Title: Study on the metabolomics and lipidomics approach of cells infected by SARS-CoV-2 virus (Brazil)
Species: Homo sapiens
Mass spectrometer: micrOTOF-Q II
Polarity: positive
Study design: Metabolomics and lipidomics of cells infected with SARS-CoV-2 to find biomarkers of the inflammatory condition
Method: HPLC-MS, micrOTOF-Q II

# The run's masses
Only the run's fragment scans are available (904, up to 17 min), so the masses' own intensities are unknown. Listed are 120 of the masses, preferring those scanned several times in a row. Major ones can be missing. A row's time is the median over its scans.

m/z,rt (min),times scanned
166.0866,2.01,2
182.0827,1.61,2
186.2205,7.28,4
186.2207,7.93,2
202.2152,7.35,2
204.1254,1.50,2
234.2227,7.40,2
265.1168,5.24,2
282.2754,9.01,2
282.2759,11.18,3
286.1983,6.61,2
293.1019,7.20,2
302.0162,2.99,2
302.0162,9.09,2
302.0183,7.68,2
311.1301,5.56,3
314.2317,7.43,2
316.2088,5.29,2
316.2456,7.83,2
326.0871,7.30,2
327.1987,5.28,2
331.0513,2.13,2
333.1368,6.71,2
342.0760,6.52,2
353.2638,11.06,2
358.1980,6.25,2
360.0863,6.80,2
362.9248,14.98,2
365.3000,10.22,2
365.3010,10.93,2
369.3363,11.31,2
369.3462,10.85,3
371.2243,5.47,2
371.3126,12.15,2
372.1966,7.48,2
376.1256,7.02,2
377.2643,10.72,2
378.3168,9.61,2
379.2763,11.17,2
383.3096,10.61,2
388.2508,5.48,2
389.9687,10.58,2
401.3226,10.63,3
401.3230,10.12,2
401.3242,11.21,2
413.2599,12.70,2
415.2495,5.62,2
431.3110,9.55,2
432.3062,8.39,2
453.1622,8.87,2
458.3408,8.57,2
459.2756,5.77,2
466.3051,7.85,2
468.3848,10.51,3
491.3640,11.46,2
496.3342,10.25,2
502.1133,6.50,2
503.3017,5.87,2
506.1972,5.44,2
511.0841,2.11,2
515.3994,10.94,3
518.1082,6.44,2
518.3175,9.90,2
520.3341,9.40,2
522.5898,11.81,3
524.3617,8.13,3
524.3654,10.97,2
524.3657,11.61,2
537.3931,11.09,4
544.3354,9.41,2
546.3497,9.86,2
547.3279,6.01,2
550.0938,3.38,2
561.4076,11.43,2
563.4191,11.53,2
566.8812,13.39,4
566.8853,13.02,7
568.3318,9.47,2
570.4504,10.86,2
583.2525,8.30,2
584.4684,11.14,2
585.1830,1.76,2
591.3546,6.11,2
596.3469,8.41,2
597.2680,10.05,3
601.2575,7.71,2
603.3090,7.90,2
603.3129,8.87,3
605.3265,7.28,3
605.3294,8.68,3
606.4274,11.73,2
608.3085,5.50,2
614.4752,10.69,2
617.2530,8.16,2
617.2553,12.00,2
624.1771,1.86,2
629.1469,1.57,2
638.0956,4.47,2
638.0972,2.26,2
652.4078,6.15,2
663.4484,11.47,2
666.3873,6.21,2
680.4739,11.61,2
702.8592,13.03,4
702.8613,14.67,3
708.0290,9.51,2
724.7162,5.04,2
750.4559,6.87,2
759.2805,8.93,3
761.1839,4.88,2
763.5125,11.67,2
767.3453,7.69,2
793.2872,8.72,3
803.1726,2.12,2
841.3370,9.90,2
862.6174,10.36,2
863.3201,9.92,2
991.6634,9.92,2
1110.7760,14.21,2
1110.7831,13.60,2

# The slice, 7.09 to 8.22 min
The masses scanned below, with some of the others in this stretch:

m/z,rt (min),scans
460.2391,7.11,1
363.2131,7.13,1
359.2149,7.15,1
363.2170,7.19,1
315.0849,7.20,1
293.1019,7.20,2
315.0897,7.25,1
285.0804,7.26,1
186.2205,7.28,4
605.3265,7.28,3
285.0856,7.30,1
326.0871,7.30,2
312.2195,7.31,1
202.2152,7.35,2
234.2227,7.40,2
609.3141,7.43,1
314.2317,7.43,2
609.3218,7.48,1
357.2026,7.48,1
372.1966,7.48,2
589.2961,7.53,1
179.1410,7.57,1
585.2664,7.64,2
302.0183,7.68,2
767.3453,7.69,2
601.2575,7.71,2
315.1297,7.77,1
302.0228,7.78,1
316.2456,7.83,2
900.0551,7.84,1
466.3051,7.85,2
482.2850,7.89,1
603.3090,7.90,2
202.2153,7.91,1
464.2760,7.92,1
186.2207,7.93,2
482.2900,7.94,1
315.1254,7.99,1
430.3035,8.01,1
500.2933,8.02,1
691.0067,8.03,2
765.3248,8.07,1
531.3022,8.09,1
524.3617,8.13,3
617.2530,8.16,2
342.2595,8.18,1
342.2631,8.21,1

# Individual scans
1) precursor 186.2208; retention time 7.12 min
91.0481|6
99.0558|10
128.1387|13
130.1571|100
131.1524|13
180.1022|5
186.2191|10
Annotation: The ion is C12H28N+.
Peak assignments:
- 130.1571 C8H20N+ (C4H8 lost)
- 186.2191 C12H28N+ (precursor)

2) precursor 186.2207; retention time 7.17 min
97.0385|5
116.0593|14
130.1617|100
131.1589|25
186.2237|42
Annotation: The ion is C12H28N+. Some main peaks are unassigned, so the spectrum may be mixed.

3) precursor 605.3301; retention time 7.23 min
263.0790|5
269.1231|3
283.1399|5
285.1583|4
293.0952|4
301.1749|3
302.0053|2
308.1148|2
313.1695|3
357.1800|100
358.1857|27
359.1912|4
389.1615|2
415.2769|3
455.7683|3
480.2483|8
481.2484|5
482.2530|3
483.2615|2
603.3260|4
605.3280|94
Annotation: Likely formula C34H44N4O6 ([M+H]+, ion C34H45N4O6+).
Peak assignments:
- 263.0790 C16H11N2O2+
- 283.1399 C12H19N4O4+
- 293.0952 C22H13O+
- 357.1800 C20H25N2O4+
- 481.2484 C31H33N2O3+
Chance of each structure for C34H44N4O6 [M+H]+:
- C=CC1=C(C)C(Cc2[nH]c(CC3N=C(CC4NC(=O)C(C)C4=CC)C(C)=C3CCC(=O)O)c(CCC(=O)OC)c2C)NC1=O 0.14
- other 0.86

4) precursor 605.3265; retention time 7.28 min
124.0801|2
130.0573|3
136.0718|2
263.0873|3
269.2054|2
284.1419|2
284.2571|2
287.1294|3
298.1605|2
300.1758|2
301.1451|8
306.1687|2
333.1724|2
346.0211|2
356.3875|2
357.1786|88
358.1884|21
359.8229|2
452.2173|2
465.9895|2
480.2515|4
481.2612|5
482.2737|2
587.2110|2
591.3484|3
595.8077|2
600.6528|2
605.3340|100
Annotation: Likely formula C34H44N4O6 ([M+H]+, ion C34H45N4O6+). This scan alone may not settle the call.
Peak assignments:
- 357.1786 C20H25N2O4+
- 358.1884 C23H24N3O+
- 480.2515 C32H34NO3+
- 605.3340 C34H45N4O6+ (precursor)
Chance of each structure for C34H44N4O6 [M+H]+:
- C=CC1=C(C)C(Cc2[nH]c(CC3N=C(CC4NC(=O)C(C)C4=CC)C(C)=C3CCC(=O)O)c(CCC(=O)OC)c2C)NC1=O 0.10
- other 0.90

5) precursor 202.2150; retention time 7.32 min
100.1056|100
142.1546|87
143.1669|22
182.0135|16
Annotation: The ion is C12H28NO+. This scan alone may not settle the call. Some main peaks are unassigned, so the spectrum may be mixed.

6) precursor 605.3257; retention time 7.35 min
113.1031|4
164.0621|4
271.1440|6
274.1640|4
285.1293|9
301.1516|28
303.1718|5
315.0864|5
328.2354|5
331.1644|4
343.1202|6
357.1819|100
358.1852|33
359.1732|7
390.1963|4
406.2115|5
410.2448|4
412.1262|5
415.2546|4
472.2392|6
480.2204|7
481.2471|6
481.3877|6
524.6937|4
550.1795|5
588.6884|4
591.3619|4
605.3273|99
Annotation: Best ion formula, uncertain: C34H45N4O6+. This scan alone may not settle the call.
Peak assignments:
- 271.1440 C16H19N2O2+
- 301.1516 C17H21N2O3+
- 303.1718 C22H23O+
- 328.2354 C20H30N3O+
- 331.1644 C18H23N2O4+
- 359.1732 C23H23N2O2+
- 406.2115 C24H28N3O3+ (C10H17NO3 lost)
- 481.2471 C31H33N2O3+
- 605.3273 C34H45N4O6+ (precursor)

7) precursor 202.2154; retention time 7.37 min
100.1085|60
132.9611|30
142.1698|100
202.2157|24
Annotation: The ion is C12H28NO+.

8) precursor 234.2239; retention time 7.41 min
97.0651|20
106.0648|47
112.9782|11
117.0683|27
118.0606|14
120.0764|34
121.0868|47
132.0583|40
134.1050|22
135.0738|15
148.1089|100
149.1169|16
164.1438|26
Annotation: Low-mass fragments fit 164.1438 C11H18N+.

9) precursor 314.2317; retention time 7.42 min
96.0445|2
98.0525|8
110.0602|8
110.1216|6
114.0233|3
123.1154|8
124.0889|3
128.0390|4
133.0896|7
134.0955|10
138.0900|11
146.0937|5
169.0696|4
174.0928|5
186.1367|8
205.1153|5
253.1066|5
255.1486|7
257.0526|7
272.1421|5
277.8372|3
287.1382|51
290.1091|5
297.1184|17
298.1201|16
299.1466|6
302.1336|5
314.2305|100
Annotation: Low-mass fragments fit 110.0602 C6H8NO+.

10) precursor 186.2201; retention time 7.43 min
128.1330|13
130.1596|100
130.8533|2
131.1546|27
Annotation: The ion is C12H28N+. Likely class: Organonitrogen compounds.
Peak assignments:
- 130.1596 C8H20N+ (C4H8 lost)

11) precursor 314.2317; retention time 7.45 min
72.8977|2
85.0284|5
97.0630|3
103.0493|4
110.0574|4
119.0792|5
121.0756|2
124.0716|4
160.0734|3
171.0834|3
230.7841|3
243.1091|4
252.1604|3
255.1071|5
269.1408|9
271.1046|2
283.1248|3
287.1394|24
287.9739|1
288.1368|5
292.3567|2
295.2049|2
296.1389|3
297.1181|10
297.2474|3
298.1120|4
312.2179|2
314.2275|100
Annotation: Low-mass fragments fit 103.0493 C3H7N2O2+, 85.0284 C4H5O2+.

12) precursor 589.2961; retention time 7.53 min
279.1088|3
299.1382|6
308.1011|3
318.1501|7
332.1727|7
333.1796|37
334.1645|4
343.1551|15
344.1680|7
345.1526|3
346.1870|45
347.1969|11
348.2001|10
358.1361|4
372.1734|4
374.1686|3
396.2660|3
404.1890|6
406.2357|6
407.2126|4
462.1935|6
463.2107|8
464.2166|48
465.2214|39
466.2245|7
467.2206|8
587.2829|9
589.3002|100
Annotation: Likely formula C33H40N4O6 ([M+H]+, ion C33H41N4O6+).
Peak assignments:
- 299.1382 C17H19N2O3+
- 308.1011 C17H14N3O3+
- 318.1501 C12H22N4O6+•
- 332.1727 C21H22N3O+
- 333.1796 C18H25N2O4+
- 334.1645 C18H24NO5+
- 343.1551 C21H19N4O+
- 344.1680 C14H24N4O6+•
- 345.1526 C17H21N4O4+
- 358.1361 C18H20N3O5+
- 374.1686 C19H24N3O5+
- 396.2660 C29H34N+ (C4H7N3O6 lost)
- 404.1890 C21H28N2O6+•
- 406.2357 C26H32NO3+ (C7H9N3O3 lost)
- 462.1935 C30H26N2O3+•
- 463.2107 C28H31O6+ (C5H10N4 lost)
- 465.2214 C28H33O6+ (C5H8N4 lost)
- 467.2206 C31H31O4+ (C2H10N4O2 lost)
- 589.3002 C33H41N4O6+ (precursor)
Chance of each structure for C33H40N4O6 [M+H]+:
- CC=C1C(=Cc2[nH]c(C=C3N=C(CC4NC(=O)C(CC)=C4C)C(C)=C3CCC(=O)O)c(CCC(=O)O)c2C)NC(=O)C1C (in silico) 0.11
- other 0.89

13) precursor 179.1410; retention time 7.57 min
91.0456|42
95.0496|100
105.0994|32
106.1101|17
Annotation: Likely formula C12H18O ([M+H]+, ion C12H19O+).
Peak assignments:
- 95.0496 C6H7O+ (C6H12 lost)
Chance of each structure for C12H18O [M+H]+:
- Propofol, CC(C)c1cccc(C(C)C)c1O 0.18
- other 0.82

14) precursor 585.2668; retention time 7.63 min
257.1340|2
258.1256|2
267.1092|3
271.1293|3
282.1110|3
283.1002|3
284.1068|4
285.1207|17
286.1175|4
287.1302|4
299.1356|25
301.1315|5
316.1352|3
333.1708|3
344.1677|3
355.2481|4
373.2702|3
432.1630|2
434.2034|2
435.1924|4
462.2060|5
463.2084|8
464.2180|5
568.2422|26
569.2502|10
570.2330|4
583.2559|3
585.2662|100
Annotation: Likely formula C33H36N4O6 ([M+H]+, ion C33H37N4O6+).
Peak assignments:
- 258.1256 C19H16N+
- 271.1293 C12H19N2O5+
- 282.1110 C17H16NO3+
- 283.1002 C11H15N4O5+
- 284.1068 C20H14NO+
- 285.1207 C16H17N2O3+
- 286.1175 C15H16N3O3+
- 287.1302 C20H17NO+•
- 301.1315 C20H17N2O+
- 316.1352 C12H20N4O6+•
- 344.1677 C14H24N4O6+•
- 434.2034 C25H28N3O4+ (C8H9NO2 lost)
- 462.2060 C31H28NO3+ (C2H9N3O3 lost)
- 568.2422 C33H34N3O6+ (NH3 lost)
- 569.2502 C33H35N3O6+•
- 585.2662 C33H37N4O6+ (precursor)
Chance of each structure for C33H36N4O6 [M+H]+:
- C=CC1=C(C)C(=O)NC1=Cc1[nH]c(Cc2[nH]c(C=C3NC(=O)C(C)=C3C=C)c(C)c2CCC(=O)O)c(CCC(=O)O)c1C 0.11
- C=Cc1c(O)[nH]c(=Cc2[nH]c(Cc3[nH]c(C=c4[nH]c(O)c(C=C)c4=C)c(C)c3CCC(=O)O)c(CCC(=O)O)c2C)c1=C 0.07
- C=C=c1c(C)c(O)[nH]c1=Cc1[nH]c(Cc2[nH]c(C=c3[nH]c(O)c(C)c3=C=C)c(C)c2CCC(=O)O)c(CCC(=O)O)c1C 0.05
- C=Cc1c(Cc2[nH]c(C=C3NC(=O)C(C)=C3CCC(=O)O)c(C)c2C=C)[nH]c(C=C2NC(=O)C(C)=C2CCC(=O)O)c1C 0.05
- other 0.72

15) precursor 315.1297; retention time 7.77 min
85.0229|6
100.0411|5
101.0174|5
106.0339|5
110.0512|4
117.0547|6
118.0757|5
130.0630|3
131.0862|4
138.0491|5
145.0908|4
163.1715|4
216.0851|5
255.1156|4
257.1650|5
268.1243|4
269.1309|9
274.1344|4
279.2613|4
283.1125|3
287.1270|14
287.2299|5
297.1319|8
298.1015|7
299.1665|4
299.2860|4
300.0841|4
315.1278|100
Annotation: Low-mass fragments fit 117.0547 C5H9O3+.

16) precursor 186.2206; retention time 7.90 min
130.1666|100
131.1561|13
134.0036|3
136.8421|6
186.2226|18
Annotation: The ion is C12H28N+. Some main peaks are unassigned, so the spectrum may be mixed.

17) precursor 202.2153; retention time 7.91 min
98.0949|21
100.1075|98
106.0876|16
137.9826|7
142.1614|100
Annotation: Likely formula C12H27NO ([M+H]+, ion C12H28NO+). Some main peaks are unassigned, so the spectrum may be mixed.

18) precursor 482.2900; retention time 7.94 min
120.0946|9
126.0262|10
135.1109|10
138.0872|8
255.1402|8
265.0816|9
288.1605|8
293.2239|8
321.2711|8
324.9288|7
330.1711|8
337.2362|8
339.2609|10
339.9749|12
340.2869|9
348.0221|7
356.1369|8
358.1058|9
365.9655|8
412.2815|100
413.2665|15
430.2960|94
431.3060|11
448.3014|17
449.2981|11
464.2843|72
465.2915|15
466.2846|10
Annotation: Losses from the precursor: H2S to 448.3014. Low-mass fragments fit 135.1109 C5H15N2O2+.

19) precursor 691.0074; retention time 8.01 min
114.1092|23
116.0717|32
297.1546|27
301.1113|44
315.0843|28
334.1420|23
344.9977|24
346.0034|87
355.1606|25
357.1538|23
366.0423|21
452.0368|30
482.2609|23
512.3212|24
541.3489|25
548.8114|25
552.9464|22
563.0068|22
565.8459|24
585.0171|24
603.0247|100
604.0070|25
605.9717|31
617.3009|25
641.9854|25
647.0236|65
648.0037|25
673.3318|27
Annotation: Losses from the precursor: HNCO to 648.0037.

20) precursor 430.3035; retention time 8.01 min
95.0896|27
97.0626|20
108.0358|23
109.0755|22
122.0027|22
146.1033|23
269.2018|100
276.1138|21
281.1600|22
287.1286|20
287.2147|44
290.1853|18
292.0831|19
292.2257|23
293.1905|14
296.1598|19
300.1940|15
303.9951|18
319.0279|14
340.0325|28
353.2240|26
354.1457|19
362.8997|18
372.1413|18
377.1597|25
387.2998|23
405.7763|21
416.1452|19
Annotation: Losses from the precursor: HNCO to 387.2998. Low-mass fragments fit 109.0755 C6H9N2+.

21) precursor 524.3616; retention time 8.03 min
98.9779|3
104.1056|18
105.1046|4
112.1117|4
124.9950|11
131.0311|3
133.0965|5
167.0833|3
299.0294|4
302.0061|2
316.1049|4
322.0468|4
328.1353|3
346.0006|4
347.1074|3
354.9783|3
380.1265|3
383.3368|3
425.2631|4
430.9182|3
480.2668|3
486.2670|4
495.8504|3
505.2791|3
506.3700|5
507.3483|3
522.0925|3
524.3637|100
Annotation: Low-mass fragments fit 112.1117 C7H14N+, 104.1056 C5H14NO+. Often a marker: 104.1056 (choline); isomers are possible.

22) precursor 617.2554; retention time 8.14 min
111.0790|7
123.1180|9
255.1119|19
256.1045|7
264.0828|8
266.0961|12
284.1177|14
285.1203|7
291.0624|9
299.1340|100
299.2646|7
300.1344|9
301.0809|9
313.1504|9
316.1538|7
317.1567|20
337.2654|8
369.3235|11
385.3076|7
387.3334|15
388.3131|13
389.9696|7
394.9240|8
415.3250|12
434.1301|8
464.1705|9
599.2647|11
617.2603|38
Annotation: Best ion formula, uncertain: C33H37N4O8+. Likely class: Tetrapyrroles and derivatives.
Peak assignments:
- 111.0790 C7H11O+
- 255.1119 C15H15N2O2+
- 284.1177 C19H14N3+
- 299.1340 C12H19N4O5+
- 301.0809 C15H13N2O5+
- 316.1538 C18H22NO4+
- 317.1567 C15H25O7+
- 434.1301 C23H20N3O6+ (C10H17NO2 lost)
- 617.2603 C33H37N4O8+ (precursor)

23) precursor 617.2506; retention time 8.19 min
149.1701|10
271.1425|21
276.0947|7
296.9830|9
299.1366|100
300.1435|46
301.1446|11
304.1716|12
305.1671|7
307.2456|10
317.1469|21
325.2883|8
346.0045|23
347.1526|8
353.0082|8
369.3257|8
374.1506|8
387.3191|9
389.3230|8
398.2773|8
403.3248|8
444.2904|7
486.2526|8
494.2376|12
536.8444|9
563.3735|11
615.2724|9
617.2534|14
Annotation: Best ion formula, uncertain: C33H37N4O8+. This scan alone may not settle the call.
Peak assignments:
- 271.1425 C16H19N2O2+
- 276.0947 C13H14N3O4+
- 299.1366 C17H19N2O3+
- 300.1435 C14H22NO6+
- 305.1671 C13H25N2O6+
- 317.1469 C17H21N2O4+
- 617.2534 C33H37N4O8+ (precursor)

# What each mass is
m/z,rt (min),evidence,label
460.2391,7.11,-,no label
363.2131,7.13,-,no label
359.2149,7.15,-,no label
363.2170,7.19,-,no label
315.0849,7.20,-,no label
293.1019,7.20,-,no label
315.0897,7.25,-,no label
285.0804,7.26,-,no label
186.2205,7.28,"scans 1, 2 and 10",C12H28N+
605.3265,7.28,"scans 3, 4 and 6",probably C34H44N4O6 [M+H]+
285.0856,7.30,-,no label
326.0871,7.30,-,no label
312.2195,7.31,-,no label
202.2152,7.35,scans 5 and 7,probably C12H28NO+ (the spectrum may be mixed)
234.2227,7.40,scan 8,no label
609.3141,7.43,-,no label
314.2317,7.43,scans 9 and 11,no label
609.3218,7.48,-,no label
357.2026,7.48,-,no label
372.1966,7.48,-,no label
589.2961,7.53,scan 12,probably C33H40N4O6 [M+H]+
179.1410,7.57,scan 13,probably C12H18O [M+H]+
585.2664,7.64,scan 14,probably C33H36N4O6 [M+H]+
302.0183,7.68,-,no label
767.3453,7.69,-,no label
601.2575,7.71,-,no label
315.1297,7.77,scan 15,no label
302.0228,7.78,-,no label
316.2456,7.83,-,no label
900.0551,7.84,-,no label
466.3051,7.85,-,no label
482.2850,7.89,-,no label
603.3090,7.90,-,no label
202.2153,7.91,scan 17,probably C12H27NO [M+H]+ (the spectrum may be mixed)
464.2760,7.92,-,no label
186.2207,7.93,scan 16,probably C12H28N+ (the spectrum may be mixed)
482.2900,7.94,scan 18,no label
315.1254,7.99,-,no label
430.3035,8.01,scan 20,no label
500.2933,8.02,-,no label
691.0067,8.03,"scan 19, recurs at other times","no label (perhaps background, or a peak's tail)"
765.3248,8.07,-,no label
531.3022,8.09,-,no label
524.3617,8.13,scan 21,no label
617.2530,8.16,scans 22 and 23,tentatively C33H37N4O8+
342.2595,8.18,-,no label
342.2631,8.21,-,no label